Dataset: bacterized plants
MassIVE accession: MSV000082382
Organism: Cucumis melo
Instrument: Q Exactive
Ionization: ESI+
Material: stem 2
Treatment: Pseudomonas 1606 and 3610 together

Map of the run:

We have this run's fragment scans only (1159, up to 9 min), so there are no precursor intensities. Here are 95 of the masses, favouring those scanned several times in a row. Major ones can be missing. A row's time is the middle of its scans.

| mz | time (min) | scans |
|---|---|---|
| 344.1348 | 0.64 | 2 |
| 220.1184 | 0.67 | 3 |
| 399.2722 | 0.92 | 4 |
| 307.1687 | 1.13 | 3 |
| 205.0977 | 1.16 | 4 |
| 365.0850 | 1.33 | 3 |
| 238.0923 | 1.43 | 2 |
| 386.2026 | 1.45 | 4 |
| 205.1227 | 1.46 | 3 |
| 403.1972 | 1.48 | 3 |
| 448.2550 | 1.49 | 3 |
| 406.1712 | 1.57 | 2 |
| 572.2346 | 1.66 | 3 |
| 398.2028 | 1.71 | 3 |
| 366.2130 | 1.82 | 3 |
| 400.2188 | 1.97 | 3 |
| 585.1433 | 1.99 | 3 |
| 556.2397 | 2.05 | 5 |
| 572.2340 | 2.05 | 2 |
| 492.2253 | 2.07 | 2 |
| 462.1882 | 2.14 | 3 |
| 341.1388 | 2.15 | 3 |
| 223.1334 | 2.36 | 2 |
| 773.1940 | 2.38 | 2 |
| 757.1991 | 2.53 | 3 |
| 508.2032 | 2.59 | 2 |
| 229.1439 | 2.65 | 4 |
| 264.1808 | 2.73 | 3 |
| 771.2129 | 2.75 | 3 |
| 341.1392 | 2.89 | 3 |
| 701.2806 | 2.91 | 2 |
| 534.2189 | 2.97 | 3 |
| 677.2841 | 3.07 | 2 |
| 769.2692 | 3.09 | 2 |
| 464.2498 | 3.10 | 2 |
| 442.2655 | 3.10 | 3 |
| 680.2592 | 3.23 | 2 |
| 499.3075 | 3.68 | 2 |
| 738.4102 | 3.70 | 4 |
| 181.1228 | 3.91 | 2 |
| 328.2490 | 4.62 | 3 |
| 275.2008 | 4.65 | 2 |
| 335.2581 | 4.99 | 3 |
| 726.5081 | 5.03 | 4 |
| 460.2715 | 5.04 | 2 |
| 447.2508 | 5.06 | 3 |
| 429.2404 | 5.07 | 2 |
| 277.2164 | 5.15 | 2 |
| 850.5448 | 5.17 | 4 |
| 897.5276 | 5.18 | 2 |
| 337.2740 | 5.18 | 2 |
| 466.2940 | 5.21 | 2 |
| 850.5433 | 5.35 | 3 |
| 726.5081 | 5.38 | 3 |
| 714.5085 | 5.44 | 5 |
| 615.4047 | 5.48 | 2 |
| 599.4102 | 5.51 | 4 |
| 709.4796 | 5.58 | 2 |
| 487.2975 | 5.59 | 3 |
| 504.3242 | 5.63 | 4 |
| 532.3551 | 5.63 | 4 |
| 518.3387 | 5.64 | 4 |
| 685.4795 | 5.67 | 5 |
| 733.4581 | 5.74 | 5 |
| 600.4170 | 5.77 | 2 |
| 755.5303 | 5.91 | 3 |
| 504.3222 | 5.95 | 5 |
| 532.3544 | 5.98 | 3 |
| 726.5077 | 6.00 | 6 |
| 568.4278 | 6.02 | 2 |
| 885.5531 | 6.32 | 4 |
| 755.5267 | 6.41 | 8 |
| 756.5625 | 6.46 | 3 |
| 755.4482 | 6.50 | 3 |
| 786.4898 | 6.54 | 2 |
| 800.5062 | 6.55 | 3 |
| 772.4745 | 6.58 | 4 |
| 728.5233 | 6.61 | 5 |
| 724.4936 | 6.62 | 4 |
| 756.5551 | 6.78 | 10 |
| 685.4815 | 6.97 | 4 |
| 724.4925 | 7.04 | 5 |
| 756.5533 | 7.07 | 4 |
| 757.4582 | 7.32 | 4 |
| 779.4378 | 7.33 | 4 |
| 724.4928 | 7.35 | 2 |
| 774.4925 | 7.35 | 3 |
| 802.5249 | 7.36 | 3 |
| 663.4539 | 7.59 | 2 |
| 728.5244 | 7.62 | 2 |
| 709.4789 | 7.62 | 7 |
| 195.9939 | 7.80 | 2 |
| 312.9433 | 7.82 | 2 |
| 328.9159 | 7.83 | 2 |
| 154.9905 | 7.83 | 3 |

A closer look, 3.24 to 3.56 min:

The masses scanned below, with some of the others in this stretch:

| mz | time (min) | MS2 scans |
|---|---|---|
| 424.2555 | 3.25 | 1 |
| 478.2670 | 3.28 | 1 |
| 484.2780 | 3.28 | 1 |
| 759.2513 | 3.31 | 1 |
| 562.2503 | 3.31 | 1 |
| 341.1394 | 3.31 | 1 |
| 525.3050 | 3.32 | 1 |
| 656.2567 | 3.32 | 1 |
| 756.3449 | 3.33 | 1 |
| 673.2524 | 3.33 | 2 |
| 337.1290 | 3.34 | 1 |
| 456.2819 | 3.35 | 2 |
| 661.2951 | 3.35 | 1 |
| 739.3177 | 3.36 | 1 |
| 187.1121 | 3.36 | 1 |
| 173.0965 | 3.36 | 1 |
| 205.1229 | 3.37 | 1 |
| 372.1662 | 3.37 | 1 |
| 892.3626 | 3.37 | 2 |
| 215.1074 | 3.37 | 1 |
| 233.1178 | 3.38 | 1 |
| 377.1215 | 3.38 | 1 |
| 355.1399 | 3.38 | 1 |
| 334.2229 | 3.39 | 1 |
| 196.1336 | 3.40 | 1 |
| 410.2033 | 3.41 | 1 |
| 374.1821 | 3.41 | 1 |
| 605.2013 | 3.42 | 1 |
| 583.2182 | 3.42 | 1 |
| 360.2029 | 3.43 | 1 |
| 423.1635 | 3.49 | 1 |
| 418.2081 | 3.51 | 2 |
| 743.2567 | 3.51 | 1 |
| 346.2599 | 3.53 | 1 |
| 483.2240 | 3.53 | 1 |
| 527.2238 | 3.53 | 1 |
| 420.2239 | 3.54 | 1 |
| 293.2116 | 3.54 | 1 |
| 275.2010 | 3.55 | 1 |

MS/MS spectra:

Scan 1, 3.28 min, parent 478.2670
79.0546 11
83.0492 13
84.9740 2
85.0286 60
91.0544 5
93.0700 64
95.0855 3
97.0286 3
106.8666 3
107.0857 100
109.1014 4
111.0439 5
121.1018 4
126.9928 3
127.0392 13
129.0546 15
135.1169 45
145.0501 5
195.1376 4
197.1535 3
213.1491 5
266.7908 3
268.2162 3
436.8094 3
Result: C22H40NO10+; most likely C22H36O10 as [M+NH4]+. No structure assigned. This scan alone may not settle the call. Confidence 0.73.
Peak formulas, by exact mass:
213.1491 C12H21O3+
145.0501 C6H9O4+
135.1169 C10H15+
129.0546 C6H9O3+
127.0392 C6H7O3+
121.1018 C9H13+
111.0439 C6H7O2+
107.0857 C8H11+
93.0700 C7H9+
91.0544 C7H7+
85.0286 C4H5O2+
83.0492 C5H7O+
79.0546 C6H7+

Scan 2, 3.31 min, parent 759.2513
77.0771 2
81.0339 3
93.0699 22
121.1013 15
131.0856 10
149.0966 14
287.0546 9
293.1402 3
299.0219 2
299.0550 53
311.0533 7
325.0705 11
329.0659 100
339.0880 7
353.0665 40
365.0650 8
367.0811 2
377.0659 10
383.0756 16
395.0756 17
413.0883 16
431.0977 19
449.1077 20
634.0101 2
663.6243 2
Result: C37H43O17+; most likely C37H42O17 as [M+H]+. No structure assigned. Confidence 0.96. Likely class: Flavonoids.
Peak formulas, by exact mass:
449.1077 C21H21O11+
431.0977 C21H19O10+
413.0883 C21H17O9+
395.0756 C21H15O8+
383.0756 C20H15O8+
377.0659 C21H13O7+
365.0650 C20H13O7+
353.0665 C19H13O7+
329.0659 C17H13O7+
325.0705 C18H13O6+
299.0550 C16H11O6+
287.0546 C15H11O6+
149.0966 C10H13O+
131.0856 C10H11+
121.1013 C9H13+
93.0699 C7H9+

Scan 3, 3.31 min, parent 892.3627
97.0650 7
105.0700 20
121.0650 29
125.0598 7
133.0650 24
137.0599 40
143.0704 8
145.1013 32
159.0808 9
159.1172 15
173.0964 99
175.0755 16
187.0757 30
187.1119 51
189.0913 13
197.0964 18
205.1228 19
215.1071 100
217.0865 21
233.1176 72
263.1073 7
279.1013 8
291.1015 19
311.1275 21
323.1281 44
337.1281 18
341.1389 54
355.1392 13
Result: Tentative composition C43H58NO19+. This scan alone may not settle the call. Confidence 0.79.
Peak formulas, by exact mass:
355.1392 C17H23O8+
341.1389 C20H21O5+
337.1281 C17H21O7+
323.1281 C20H19O4+
311.1275 C19H19O4+
291.1015 C19H15O3+
279.1013 C18H15O3+
263.1073 C18H15O2+
233.1176 C14H17O3+
217.0865 C13H13O3+
215.1071 C14H15O2+
205.1228 C13H17O2+
197.0964 C14H13O+
189.0913 C12H13O2+
187.1119 C13H15O+
187.0757 C12H11O2+
175.0755 C11H11O2+
173.0964 C12H13O+
159.1172 C12H15+
159.0808 C11H11O+
145.1013 C11H13+
143.0704 C7H11O3+
137.0599 C8H9O2+
133.0650 C9H9O+
125.0598 C7H9O2+
121.0650 C8H9O+
105.0700 C8H9+
97.0650 C6H9O+

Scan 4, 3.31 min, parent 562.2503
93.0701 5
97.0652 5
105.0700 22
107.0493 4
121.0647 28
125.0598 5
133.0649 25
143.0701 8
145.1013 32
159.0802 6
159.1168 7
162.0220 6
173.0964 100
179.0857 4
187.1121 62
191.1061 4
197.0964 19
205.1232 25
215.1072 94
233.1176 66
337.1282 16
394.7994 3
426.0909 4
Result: C25H40NO13+; most likely C25H36O13 as [M+NH4]+. No structure assigned. Confidence 0.87.
Peak formulas, by exact mass:
337.1282 C17H21O7+
233.1176 C14H17O3+
215.1072 C14H15O2+
205.1232 C13H17O2+
197.0964 C14H13O+
191.1061 C12H15O2+
187.1121 C13H15O+
179.0857 C14H11+
173.0964 C12H13O+
159.1168 C12H15+
159.0802 C11H11O+
145.1013 C11H13+
143.0701 C7H11O3+
133.0649 C9H9O+
125.0598 C7H9O2+
121.0647 C8H9O+
107.0493 C7H7O+
105.0700 C8H9+
97.0652 C6H9O+
93.0701 C7H9+

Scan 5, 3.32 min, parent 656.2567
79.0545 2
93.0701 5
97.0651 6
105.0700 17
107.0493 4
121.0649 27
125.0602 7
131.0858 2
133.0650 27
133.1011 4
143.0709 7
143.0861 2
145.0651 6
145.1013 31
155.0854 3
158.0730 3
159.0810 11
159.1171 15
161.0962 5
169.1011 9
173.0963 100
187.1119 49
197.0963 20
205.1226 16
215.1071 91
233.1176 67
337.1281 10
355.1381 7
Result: Tentative formulas, best first: C30H42NO15+ 0.81. If right, neutral C30H38O15, [M+NH4]+. Assuming C30H42NO15+: assigned product ions: 355.1381 C17H23O8+, 337.1281 C17H21O7+, 233.1176 C14H17O3+, 215.1071 C14H15O2+, 205.1226 C13H17O2+, 197.0963 C14H13O+, 187.1119 C13H15O+, 173.0963 C12H13O+, 169.1011 C13H13+, 161.0962 C11H13O+, 159.1171 C12H15+, 159.0810 C11H11O+, 145.1013 C11H13+, 145.0651 C10H9O+, 143.0709 C7H11O3+, 133.0650 C9H9O+, 125.0602 C7H9O2+, 121.0649 C8H9O+, 107.0493 C7H7O+, 105.0700 C8H9+, 97.0651 C6H9O+, 93.0701 C7H9+.

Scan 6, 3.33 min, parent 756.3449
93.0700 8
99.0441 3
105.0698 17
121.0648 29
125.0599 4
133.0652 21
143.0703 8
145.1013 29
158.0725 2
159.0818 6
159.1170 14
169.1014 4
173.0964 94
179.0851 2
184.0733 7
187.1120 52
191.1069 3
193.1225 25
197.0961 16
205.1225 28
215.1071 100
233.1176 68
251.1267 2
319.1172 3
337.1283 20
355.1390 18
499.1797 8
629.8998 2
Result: Tentative composition C36H54NO16+. Confidence 0.57.
Peak formulas, by exact mass:
355.1390 C17H23O8+
337.1283 C17H21O7+
233.1176 C14H17O3+
215.1071 C14H15O2+
205.1225 C13H17O2+
197.0961 C14H13O+
193.1225 C12H17O2+
187.1120 C13H15O+
173.0964 C12H13O+
169.1014 C13H13+
159.1170 C12H15+
145.1013 C11H13+
143.0703 C7H11O3+
133.0652 C9H9O+
121.0648 C8H9O+
105.0698 C8H9+
93.0700 C7H9+

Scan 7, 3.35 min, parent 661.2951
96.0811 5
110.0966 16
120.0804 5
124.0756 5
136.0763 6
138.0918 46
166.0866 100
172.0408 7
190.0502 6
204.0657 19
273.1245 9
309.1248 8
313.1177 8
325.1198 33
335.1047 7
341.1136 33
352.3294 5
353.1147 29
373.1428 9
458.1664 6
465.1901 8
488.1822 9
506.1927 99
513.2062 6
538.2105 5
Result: Small ions: 166.0866 C9H12NO2+, 138.0918 C8H12NO+, 136.0763 C8H10NO+, 124.0756 C7H10NO+, 120.0804 C8H10N+, 110.0966 C7H12N+.

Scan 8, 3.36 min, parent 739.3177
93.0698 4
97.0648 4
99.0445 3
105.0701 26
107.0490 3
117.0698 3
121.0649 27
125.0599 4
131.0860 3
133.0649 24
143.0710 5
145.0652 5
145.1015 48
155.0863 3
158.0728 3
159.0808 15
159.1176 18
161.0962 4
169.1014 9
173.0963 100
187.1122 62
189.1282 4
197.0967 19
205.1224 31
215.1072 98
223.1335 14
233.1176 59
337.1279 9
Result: Tentative composition C36H51O16+. This ion alone may not settle the call. Confidence 0.87.
Peak formulas, by exact mass:
337.1279 C17H21O7+
233.1176 C14H17O3+
223.1335 C13H19O3+
215.1072 C14H15O2+
205.1224 C13H17O2+
197.0967 C14H13O+
187.1122 C13H15O+
173.0963 C12H13O+
169.1014 C13H13+
159.1176 C12H15+
159.0808 C11H11O+
145.1015 C11H13+
145.0652 C10H9O+
143.0710 C7H11O3+
133.0649 C9H9O+
125.0599 C7H9O2+
121.0649 C8H9O+
105.0701 C8H9+
93.0698 C7H9+

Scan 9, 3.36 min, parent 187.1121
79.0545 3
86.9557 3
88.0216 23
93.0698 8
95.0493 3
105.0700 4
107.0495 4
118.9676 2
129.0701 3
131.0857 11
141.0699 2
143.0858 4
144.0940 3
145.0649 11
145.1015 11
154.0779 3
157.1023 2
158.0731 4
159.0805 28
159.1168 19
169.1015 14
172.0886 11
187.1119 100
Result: The ion is C13H15O+. Confidence 0.99.
Peak formulas, by exact mass:
187.1119 C13H15O+ (precursor)
172.0886 C12H12O+•
169.1015 C13H13+ loss of H2O
159.1168 C12H15+ loss of CO
159.0805 C11H11O+ loss of C2H4
158.0731 C11H10O+•
157.1023 C12H13+ loss of CH2O
154.0779 C12H10+•
145.1015 C11H13+ loss of C2H2O
145.0649 C10H9O+ loss of C3H6
143.0858 C11H11+ loss of C2H4O
141.0699 C11H9+ loss of C2H6O
131.0857 C10H11+ loss of C3H4O
129.0701 C10H9+ loss of C3H6O
107.0495 C7H7O+ loss of C6H8
105.0700 C8H9+ loss of C5H6O
95.0493 C6H7O+ loss of C7H8
93.0698 C7H9+ loss of C6H6O
79.0545 C6H7+ loss of C7H8O

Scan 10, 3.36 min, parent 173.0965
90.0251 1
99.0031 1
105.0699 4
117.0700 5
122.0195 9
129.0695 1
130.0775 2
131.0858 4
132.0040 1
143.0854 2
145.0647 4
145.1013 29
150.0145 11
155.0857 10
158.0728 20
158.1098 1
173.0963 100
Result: The ion is C12H13O+. Confidence 0.99.
Peak formulas, by exact mass:
173.0963 C12H13O+ (precursor)
158.0728 C11H10O+•
155.0857 C12H11+ loss of H2O
145.1013 C11H13+ loss of CO
145.0647 C10H9O+ loss of C2H4
143.0854 C11H11+ loss of CH2O
131.0858 C10H11+ loss of C2H2O
117.0700 C9H9+ loss of C3H4O
105.0699 C8H9+ loss of C4H4O

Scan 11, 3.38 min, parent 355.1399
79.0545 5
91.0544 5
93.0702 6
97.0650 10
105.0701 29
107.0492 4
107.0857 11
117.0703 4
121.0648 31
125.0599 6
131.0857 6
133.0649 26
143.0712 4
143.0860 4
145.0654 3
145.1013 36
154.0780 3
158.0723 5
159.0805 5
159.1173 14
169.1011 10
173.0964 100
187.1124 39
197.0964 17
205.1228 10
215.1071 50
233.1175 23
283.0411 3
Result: C17H23O8+; most likely C17H22O8 as [M+H]+. No structure assigned. Confidence 0.86.
Peak formulas, by exact mass:
233.1175 C14H17O3+ loss of C3H6O5
215.1071 C14H15O2+ loss of C3H8O6
205.1228 C13H17O2+ loss of C4H6O6
197.0964 C14H13O+
187.1124 C13H15O+ loss of C4H8O7
173.0964 C12H13O+ loss of C5H10O7
169.1011 C13H13+ loss of C4H10O8
159.1173 C12H15+ loss of C5H8O8
159.0805 C11H11O+ loss of C6H12O7
145.1013 C11H13+
133.0649 C9H9O+
131.0857 C10H11+
125.0599 C7H9O2+
121.0648 C8H9O+
107.0857 C8H11+
107.0492 C7H7O+
105.0701 C8H9+
97.0650 C6H9O+
93.0702 C7H9+
91.0544 C7H7+
79.0545 C6H7+

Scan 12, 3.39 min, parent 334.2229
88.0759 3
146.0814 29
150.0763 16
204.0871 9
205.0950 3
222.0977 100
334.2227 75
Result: Tentative composition C16H32NO6+. Confidence 0.69.
Peak formulas, by exact mass:
334.2227 C16H32NO6+ (precursor)
222.0977 C8H16NO6+ loss of C8H16
204.0871 C8H14NO5+ loss of C8H18O
150.0763 C5H12NO4+ loss of C11H20O2
146.0814 C6H12NO3+ loss of C10H20O3

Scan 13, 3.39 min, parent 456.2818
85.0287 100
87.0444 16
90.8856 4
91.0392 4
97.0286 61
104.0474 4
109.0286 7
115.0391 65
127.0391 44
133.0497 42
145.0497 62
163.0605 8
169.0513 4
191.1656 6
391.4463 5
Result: [M+NH4]+ of C20H38O10; a weak lead is CCCCCCCCOC1OC(COC2OC(C)C(O)C(O)C2O)C(O)C(O)C1O or something close to it. Confidence 0.52. Likely class: Fatty Acyls.
Peak formulas, by exact mass:
163.0605 C6H11O5+
145.0497 C6H9O4+
133.0497 C5H9O4+
127.0391 C6H7O3+
115.0391 C5H7O3+
109.0286 C6H5O2+
97.0286 C5H5O2+
87.0444 C4H7O2+
85.0287 C4H5O2+

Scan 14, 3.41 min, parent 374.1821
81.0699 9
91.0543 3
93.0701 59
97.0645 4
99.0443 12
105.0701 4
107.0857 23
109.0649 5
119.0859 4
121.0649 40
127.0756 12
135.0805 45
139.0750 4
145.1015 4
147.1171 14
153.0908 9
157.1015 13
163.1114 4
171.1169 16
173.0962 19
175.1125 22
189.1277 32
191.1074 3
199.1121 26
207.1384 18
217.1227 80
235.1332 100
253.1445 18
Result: C17H28NO8+; most likely C17H24O8 as [M+NH4]+. No structure assigned. Confidence 0.87.
Peak formulas, by exact mass:
253.1445 C14H21O4+ loss of C3H7NO4
235.1332 C14H19O3+ loss of C3H9NO5
217.1227 C14H17O2+
207.1384 C13H19O2+ loss of C4H9NO6
199.1121 C14H15O+
189.1277 C13H17O+ loss of C4H11NO7
175.1125 C12H15O+ loss of C5H13NO7
173.0962 C12H13O+
171.1169 C13H15+
157.1015 C12H13+
153.0908 C9H13O2+
147.1171 C11H15+
135.0805 C9H11O+
127.0756 C7H11O2+
121.0649 C8H9O+
119.0859 C9H11+
109.0649 C7H9O+
107.0857 C8H11+
105.0701 C8H9+
99.0443 C5H7O2+
93.0701 C7H9+
81.0699 C6H9+

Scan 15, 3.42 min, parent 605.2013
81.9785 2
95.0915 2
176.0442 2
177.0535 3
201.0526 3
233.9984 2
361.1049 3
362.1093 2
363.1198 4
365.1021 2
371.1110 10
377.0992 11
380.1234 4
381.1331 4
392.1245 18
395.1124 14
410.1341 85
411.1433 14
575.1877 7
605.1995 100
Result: C31H34NaO11+; most likely C31H34O11 as [M+Na]+. No structure assigned. Confidence 0.99. Likely class: 2-arylbenzofuran flavonoids.
Chance of each structure for C31H34O11 [M+Na]+:
18% COc1cc(C(=O)C(CO)Oc2c(OC)cc(C3Oc4c(OC)cc(C=CCO)cc4C3CO)cc2OC)ccc1O (in silico)
82% other
Peak formulas, by exact mass:
605.1995 C31H34NaO11+ (precursor)
575.1877 C30H32NaO10+ loss of CH2O
410.1341 C21H23NaO7+•
395.1124 C22H19O7+
381.1331 C22H21O6+
377.0992 C20H18NaO6+
371.1110 C18H20NaO7+
363.1198 C20H20NaO5+
361.1049 C20H18NaO5+

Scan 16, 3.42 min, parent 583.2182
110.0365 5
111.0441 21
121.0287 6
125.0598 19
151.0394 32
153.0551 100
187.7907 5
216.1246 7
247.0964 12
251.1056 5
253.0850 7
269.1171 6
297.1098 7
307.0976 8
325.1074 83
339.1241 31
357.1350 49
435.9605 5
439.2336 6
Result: Appears at about the same time as scan 15, and the two masses fit one molecule, C31H34O11, as [M+Na]+ there and [M+H]+ here. That would make the ion C31H35O11+.
Peak formulas, by exact mass:
339.1241 C20H19O5+
325.1074 C19H17O5+
307.0976 C19H15O4+
269.1171 C17H17O3+
247.0964 C14H15O4+
153.0551 C8H9O3+
151.0394 C8H7O3+
125.0598 C7H9O2+
121.0287 C7H5O2+
111.0441 C6H7O2+

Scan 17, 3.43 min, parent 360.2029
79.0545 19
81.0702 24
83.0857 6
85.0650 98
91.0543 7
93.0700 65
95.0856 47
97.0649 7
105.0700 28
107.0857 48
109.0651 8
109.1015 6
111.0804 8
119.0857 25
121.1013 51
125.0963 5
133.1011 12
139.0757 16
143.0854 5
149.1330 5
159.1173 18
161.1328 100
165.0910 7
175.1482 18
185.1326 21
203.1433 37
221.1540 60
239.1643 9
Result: C17H30NO7+; most likely C17H26O7 as [M+NH4]+. No structure assigned. This ion alone may not settle the call. Confidence 0.74.
Peak formulas, by exact mass:
239.1643 C14H23O3+ loss of C3H7NO4
221.1540 C14H21O2+ loss of C3H9NO5
203.1433 C14H19O+
185.1326 C14H17+
175.1482 C13H19+ loss of C4H11NO7
165.0910 C10H13O2+ loss of C7H17NO5
161.1328 C12H17+ loss of C5H13NO7
159.1173 C12H15+
149.1330 C11H17+
143.0854 C11H11+
139.0757 C8H11O2+
133.1011 C10H13+
125.0963 C8H13O+
121.1013 C9H13+
119.0857 C9H11+
111.0804 C7H11O+
109.1015 C8H13+
109.0651 C7H9O+
107.0857 C8H11+
105.0700 C8H9+
97.0649 C6H9O+
95.0856 C7H11+
93.0700 C7H9+
91.0543 C7H7+
85.0650 C5H9O+
83.0857 C6H11+
81.0702 C6H9+
79.0545 C6H7+

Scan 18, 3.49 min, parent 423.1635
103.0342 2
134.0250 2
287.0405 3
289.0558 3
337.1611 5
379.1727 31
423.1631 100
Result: C19H28NaO9+; most likely C19H28O9 as [M+Na]+. No structure assigned. Confidence 0.94.
Chance of each structure for C19H28O9 [M+Na]+:
12% CC1(C)C2CC=C(COC3OC(COC(=O)CC(=O)O)C(O)C(O)C3O)C1C2 (in silico)
88% other
Peak formulas, by exact mass:
423.1631 C19H28NaO9+ (precursor)
379.1727 C18H28NaO7+ loss of CO2
289.0558 C11H13O9+ loss of C8H15Na
287.0405 C11H11O9+ loss of C8H17Na

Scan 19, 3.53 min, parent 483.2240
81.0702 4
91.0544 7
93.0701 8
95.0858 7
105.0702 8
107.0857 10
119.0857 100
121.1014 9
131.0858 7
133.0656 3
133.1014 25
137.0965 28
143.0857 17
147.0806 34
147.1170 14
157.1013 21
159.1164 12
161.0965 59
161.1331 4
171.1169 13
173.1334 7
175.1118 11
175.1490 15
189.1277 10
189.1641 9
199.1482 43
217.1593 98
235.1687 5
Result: Tentative composition C24H35O10+. Confidence 0.86. Likely class: Prenol lipids. This scan alone may not settle the call.
Peak formulas, by exact mass:
235.1687 C15H23O2+
217.1593 C15H21O+
199.1482 C15H19+
189.1641 C14H21+
189.1277 C13H17O+
175.1490 C13H19+
175.1118 C12H15O+
173.1334 C13H17+
171.1169 C13H15+
161.0965 C11H13O+
159.1164 C12H15+
157.1013 C12H13+
147.1170 C11H15+
147.0806 C10H11O+
143.0857 C11H11+
137.0965 C9H13O+
133.1014 C10H13+
131.0858 C10H11+
121.1014 C9H13+
119.0857 C9H11+
107.0857 C8H11+
105.0702 C8H9+
95.0858 C7H11+
93.0701 C7H9+
91.0544 C7H7+
81.0702 C6H9+

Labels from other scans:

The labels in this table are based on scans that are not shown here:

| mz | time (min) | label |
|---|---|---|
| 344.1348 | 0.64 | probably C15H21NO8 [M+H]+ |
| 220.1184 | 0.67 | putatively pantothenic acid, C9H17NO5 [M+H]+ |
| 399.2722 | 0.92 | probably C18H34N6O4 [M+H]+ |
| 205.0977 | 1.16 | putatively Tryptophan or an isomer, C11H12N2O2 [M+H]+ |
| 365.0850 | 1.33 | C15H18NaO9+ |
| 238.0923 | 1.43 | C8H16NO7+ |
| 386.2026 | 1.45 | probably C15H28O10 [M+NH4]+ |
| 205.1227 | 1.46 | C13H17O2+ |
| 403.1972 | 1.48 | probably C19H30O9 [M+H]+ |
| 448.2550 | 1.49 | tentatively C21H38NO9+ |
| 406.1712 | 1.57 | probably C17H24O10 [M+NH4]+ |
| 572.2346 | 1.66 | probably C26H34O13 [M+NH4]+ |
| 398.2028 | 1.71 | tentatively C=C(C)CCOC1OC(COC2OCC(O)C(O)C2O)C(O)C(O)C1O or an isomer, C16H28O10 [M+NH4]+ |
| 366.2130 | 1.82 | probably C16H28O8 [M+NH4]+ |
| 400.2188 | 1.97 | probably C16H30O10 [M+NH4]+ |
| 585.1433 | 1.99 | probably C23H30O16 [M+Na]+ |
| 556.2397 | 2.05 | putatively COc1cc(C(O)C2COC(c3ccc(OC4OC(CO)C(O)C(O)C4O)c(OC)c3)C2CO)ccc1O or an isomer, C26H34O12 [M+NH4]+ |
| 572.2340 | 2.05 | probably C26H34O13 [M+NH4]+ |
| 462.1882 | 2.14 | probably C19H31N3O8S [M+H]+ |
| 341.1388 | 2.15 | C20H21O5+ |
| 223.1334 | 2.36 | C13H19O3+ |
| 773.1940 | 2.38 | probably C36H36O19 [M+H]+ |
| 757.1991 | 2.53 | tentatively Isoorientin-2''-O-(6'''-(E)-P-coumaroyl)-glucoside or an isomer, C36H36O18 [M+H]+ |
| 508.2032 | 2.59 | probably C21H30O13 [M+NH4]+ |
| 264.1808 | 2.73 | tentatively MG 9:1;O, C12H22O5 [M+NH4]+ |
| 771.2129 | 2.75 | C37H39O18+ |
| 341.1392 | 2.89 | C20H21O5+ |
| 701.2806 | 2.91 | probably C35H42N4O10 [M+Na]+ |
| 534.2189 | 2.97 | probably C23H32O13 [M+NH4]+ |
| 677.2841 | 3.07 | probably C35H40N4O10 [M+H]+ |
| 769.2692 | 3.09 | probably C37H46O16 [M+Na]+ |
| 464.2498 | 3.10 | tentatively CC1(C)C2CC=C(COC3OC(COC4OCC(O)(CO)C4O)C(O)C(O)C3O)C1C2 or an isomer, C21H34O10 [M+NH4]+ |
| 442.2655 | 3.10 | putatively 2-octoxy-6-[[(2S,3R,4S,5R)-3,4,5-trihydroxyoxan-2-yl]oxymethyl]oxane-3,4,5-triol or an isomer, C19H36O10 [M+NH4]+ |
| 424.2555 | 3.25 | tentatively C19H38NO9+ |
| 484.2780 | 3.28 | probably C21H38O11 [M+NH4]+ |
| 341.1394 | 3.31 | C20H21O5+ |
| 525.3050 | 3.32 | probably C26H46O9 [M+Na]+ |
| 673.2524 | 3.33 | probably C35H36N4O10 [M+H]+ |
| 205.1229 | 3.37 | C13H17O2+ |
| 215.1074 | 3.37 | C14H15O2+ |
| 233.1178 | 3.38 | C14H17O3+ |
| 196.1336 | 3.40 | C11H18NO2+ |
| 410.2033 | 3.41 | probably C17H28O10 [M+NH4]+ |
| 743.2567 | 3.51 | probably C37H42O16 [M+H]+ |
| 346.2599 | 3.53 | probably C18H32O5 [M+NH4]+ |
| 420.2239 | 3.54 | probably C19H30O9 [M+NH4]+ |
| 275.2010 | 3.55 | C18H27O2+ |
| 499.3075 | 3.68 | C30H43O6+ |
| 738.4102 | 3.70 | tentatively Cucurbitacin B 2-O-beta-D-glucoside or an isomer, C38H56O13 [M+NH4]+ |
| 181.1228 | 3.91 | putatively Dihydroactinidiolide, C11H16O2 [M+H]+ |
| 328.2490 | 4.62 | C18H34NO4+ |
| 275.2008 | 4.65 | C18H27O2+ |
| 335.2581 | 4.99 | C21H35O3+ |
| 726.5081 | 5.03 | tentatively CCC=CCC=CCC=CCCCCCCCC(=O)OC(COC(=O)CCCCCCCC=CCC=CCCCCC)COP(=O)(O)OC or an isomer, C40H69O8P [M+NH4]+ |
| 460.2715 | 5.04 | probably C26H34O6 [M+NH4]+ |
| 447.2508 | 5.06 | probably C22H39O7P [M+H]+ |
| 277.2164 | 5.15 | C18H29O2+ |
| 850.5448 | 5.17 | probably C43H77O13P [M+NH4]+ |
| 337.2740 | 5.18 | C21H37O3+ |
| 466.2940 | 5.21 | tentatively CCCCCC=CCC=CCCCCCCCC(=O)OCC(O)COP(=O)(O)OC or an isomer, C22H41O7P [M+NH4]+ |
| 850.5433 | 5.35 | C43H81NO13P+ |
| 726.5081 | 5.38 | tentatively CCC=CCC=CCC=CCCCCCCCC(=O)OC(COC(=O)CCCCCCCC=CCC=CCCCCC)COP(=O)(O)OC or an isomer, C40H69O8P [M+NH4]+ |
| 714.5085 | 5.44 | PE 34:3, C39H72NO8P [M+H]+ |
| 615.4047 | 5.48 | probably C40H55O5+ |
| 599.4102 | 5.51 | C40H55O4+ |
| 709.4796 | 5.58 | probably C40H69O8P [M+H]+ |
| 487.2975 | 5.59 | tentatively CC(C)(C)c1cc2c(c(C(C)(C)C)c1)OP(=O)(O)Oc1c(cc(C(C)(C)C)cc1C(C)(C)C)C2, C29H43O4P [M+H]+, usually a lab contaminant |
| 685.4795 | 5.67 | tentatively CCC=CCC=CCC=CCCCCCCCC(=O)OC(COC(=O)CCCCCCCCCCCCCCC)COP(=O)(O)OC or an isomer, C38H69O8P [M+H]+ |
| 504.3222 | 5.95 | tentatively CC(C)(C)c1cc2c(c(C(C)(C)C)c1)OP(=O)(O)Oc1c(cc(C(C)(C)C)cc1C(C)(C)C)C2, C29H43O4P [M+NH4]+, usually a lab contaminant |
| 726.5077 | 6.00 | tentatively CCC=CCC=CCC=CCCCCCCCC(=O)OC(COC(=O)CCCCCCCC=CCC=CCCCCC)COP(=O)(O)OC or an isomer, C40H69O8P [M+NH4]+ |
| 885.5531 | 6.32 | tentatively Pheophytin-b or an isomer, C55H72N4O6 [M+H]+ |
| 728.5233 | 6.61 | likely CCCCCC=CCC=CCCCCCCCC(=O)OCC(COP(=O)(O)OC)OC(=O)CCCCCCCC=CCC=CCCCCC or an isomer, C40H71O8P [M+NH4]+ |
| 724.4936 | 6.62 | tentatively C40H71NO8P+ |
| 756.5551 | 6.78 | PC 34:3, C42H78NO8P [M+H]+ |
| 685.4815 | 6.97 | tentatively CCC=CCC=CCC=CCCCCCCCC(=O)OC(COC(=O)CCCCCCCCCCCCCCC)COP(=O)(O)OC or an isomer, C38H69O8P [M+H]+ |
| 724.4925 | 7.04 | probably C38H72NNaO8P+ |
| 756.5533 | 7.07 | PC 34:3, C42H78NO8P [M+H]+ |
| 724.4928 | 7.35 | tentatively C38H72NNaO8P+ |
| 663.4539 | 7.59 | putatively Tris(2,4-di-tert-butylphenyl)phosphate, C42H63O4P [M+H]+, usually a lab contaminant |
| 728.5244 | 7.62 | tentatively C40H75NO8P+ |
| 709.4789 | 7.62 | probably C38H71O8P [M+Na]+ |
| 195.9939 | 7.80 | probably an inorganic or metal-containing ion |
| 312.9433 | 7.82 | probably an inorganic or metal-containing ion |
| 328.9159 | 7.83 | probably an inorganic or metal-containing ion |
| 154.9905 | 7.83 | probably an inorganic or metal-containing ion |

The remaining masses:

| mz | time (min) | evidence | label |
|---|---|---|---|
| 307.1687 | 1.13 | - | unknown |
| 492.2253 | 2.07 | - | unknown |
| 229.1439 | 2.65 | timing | probably [M+H-H2O]+ of the molecule that gives 264.1808 (tentatively MG 9:1;O) |
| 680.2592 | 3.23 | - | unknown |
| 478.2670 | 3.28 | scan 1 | probably C22H36O10 [M+NH4]+ |
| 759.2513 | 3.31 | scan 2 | probably C37H42O17 [M+H]+ |
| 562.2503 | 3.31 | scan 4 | probably C25H36O13 [M+NH4]+ |
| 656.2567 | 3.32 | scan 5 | unknown |
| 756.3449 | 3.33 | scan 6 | tentatively C36H54NO16+ |
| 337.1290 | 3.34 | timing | probably [M+H-H2O]+ of the molecule that gives 355.1399 (C17H22O8) |
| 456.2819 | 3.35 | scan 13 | tentatively CCCCCCCCOC1OC(COC2OC(C)C(O)C(O)C2O)C(O)C(O)C1O or an isomer, C20H38O10 [M+NH4]+ |
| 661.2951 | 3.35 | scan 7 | unknown |
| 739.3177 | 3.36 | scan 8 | tentatively C36H51O16+ |
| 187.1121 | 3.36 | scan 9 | C13H15O+ |
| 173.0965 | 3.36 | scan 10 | C12H13O+ |
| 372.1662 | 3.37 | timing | probably [M+NH4]+ of the molecule that gives 355.1399 (C17H22O8) |
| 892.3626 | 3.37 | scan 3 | tentatively C43H58NO19+ |
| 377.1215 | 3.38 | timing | probably [M+Na]+ of the molecule that gives 355.1399 (C17H22O8) |
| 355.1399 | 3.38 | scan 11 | probably C17H22O8 [M+H]+ |
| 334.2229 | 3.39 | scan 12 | tentatively C16H32NO6+ |
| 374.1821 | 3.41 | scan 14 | probably C17H24O8 [M+NH4]+ |
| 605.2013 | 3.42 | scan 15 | probably C31H34O11 [M+Na]+ |
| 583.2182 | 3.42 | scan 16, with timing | probably [M+H]+ of the molecule that gives 605.2013 (C31H34O11) |
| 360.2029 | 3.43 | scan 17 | probably C17H26O7 [M+NH4]+ |
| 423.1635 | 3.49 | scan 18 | probably C19H28O9 [M+Na]+ |
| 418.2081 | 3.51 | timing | probably [M+NH4]+ of the molecule that gives 423.1635 (C19H28O9) |
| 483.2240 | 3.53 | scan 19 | tentatively C24H35O10+ |
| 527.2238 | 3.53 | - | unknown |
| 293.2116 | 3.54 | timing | probably [M+H-2H2O]+ of the molecule that gives 346.2599 (C18H32O5) |
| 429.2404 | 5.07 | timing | probably [M+H-H2O]+ of the molecule that gives 447.2508 (C22H39O7P) |
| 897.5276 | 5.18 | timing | probably [2M+H]+ of the molecule that gives 466.2940 (tentatively CCCCCC=CCC=CCCCCCCCC(=O)OCC(O)COP(=O)(O)OC or an isomer) |
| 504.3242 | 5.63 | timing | probably [M+NH4]+ of the molecule that gives 487.2975 (C29H43O4P), usually a lab contaminant |
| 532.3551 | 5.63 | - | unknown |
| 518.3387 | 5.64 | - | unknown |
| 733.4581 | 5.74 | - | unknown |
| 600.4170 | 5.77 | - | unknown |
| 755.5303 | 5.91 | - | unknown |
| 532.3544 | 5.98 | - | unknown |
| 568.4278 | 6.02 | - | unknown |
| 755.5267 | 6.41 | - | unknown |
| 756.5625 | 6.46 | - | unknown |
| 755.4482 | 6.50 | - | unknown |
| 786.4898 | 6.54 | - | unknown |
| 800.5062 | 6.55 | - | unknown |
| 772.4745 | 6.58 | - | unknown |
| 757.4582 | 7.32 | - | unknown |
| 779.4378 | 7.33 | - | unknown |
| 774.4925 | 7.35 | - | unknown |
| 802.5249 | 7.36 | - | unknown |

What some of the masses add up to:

- At 2.73 min, 2 masses probably come from one molecule, tentatively MG 9:1;O (C12H22O5): 264.1808 [M+NH4]+ and 229.1439 [M+H-H2O]+.
- At 3.38 min, 4 masses probably come from one molecule, C17H22O8: 355.1399 [M+H]+, 377.1215 [M+Na]+, 372.1662 [M+NH4]+ and 337.1290 [M+H-H2O]+.
- At 3.42 min, 2 masses probably come from one molecule, C31H34O11: 605.2013 [M+Na]+ and 583.2182 [M+H]+.
- At 3.49 min, 2 masses probably come from one molecule, C19H28O9: 423.1635 [M+Na]+ and 418.2081 [M+NH4]+.
- At 3.53 min, 2 masses probably come from one molecule, C18H32O5: 346.2599 [M+NH4]+ and 293.2116 [M+H-2H2O]+.
- At 5.06 min, 2 masses probably come from one molecule, C22H39O7P: 447.2508 [M+H]+ and 429.2404 [M+H-H2O]+.
- At 5.21 min, 2 masses probably come from one molecule, tentatively CCCCCC=CCC=CCCCCCCCC(=O)OCC(O)COP(=O)(O)OC or an isomer (C22H41O7P): 466.2940 [M+NH4]+ and 897.5276 [2M+H]+.
- At 5.59 min, 2 masses probably come from one molecule, tentatively CC(C)(C)c1cc2c(c(C(C)(C)C)c1)OP(=O)(O)Oc1c(cc(C(C)(C)C)cc1C(C)(C)C)C2 (C29H43O4P), usually a lab contaminant: 487.2975 [M+H]+ and 504.3242 [M+NH4]+.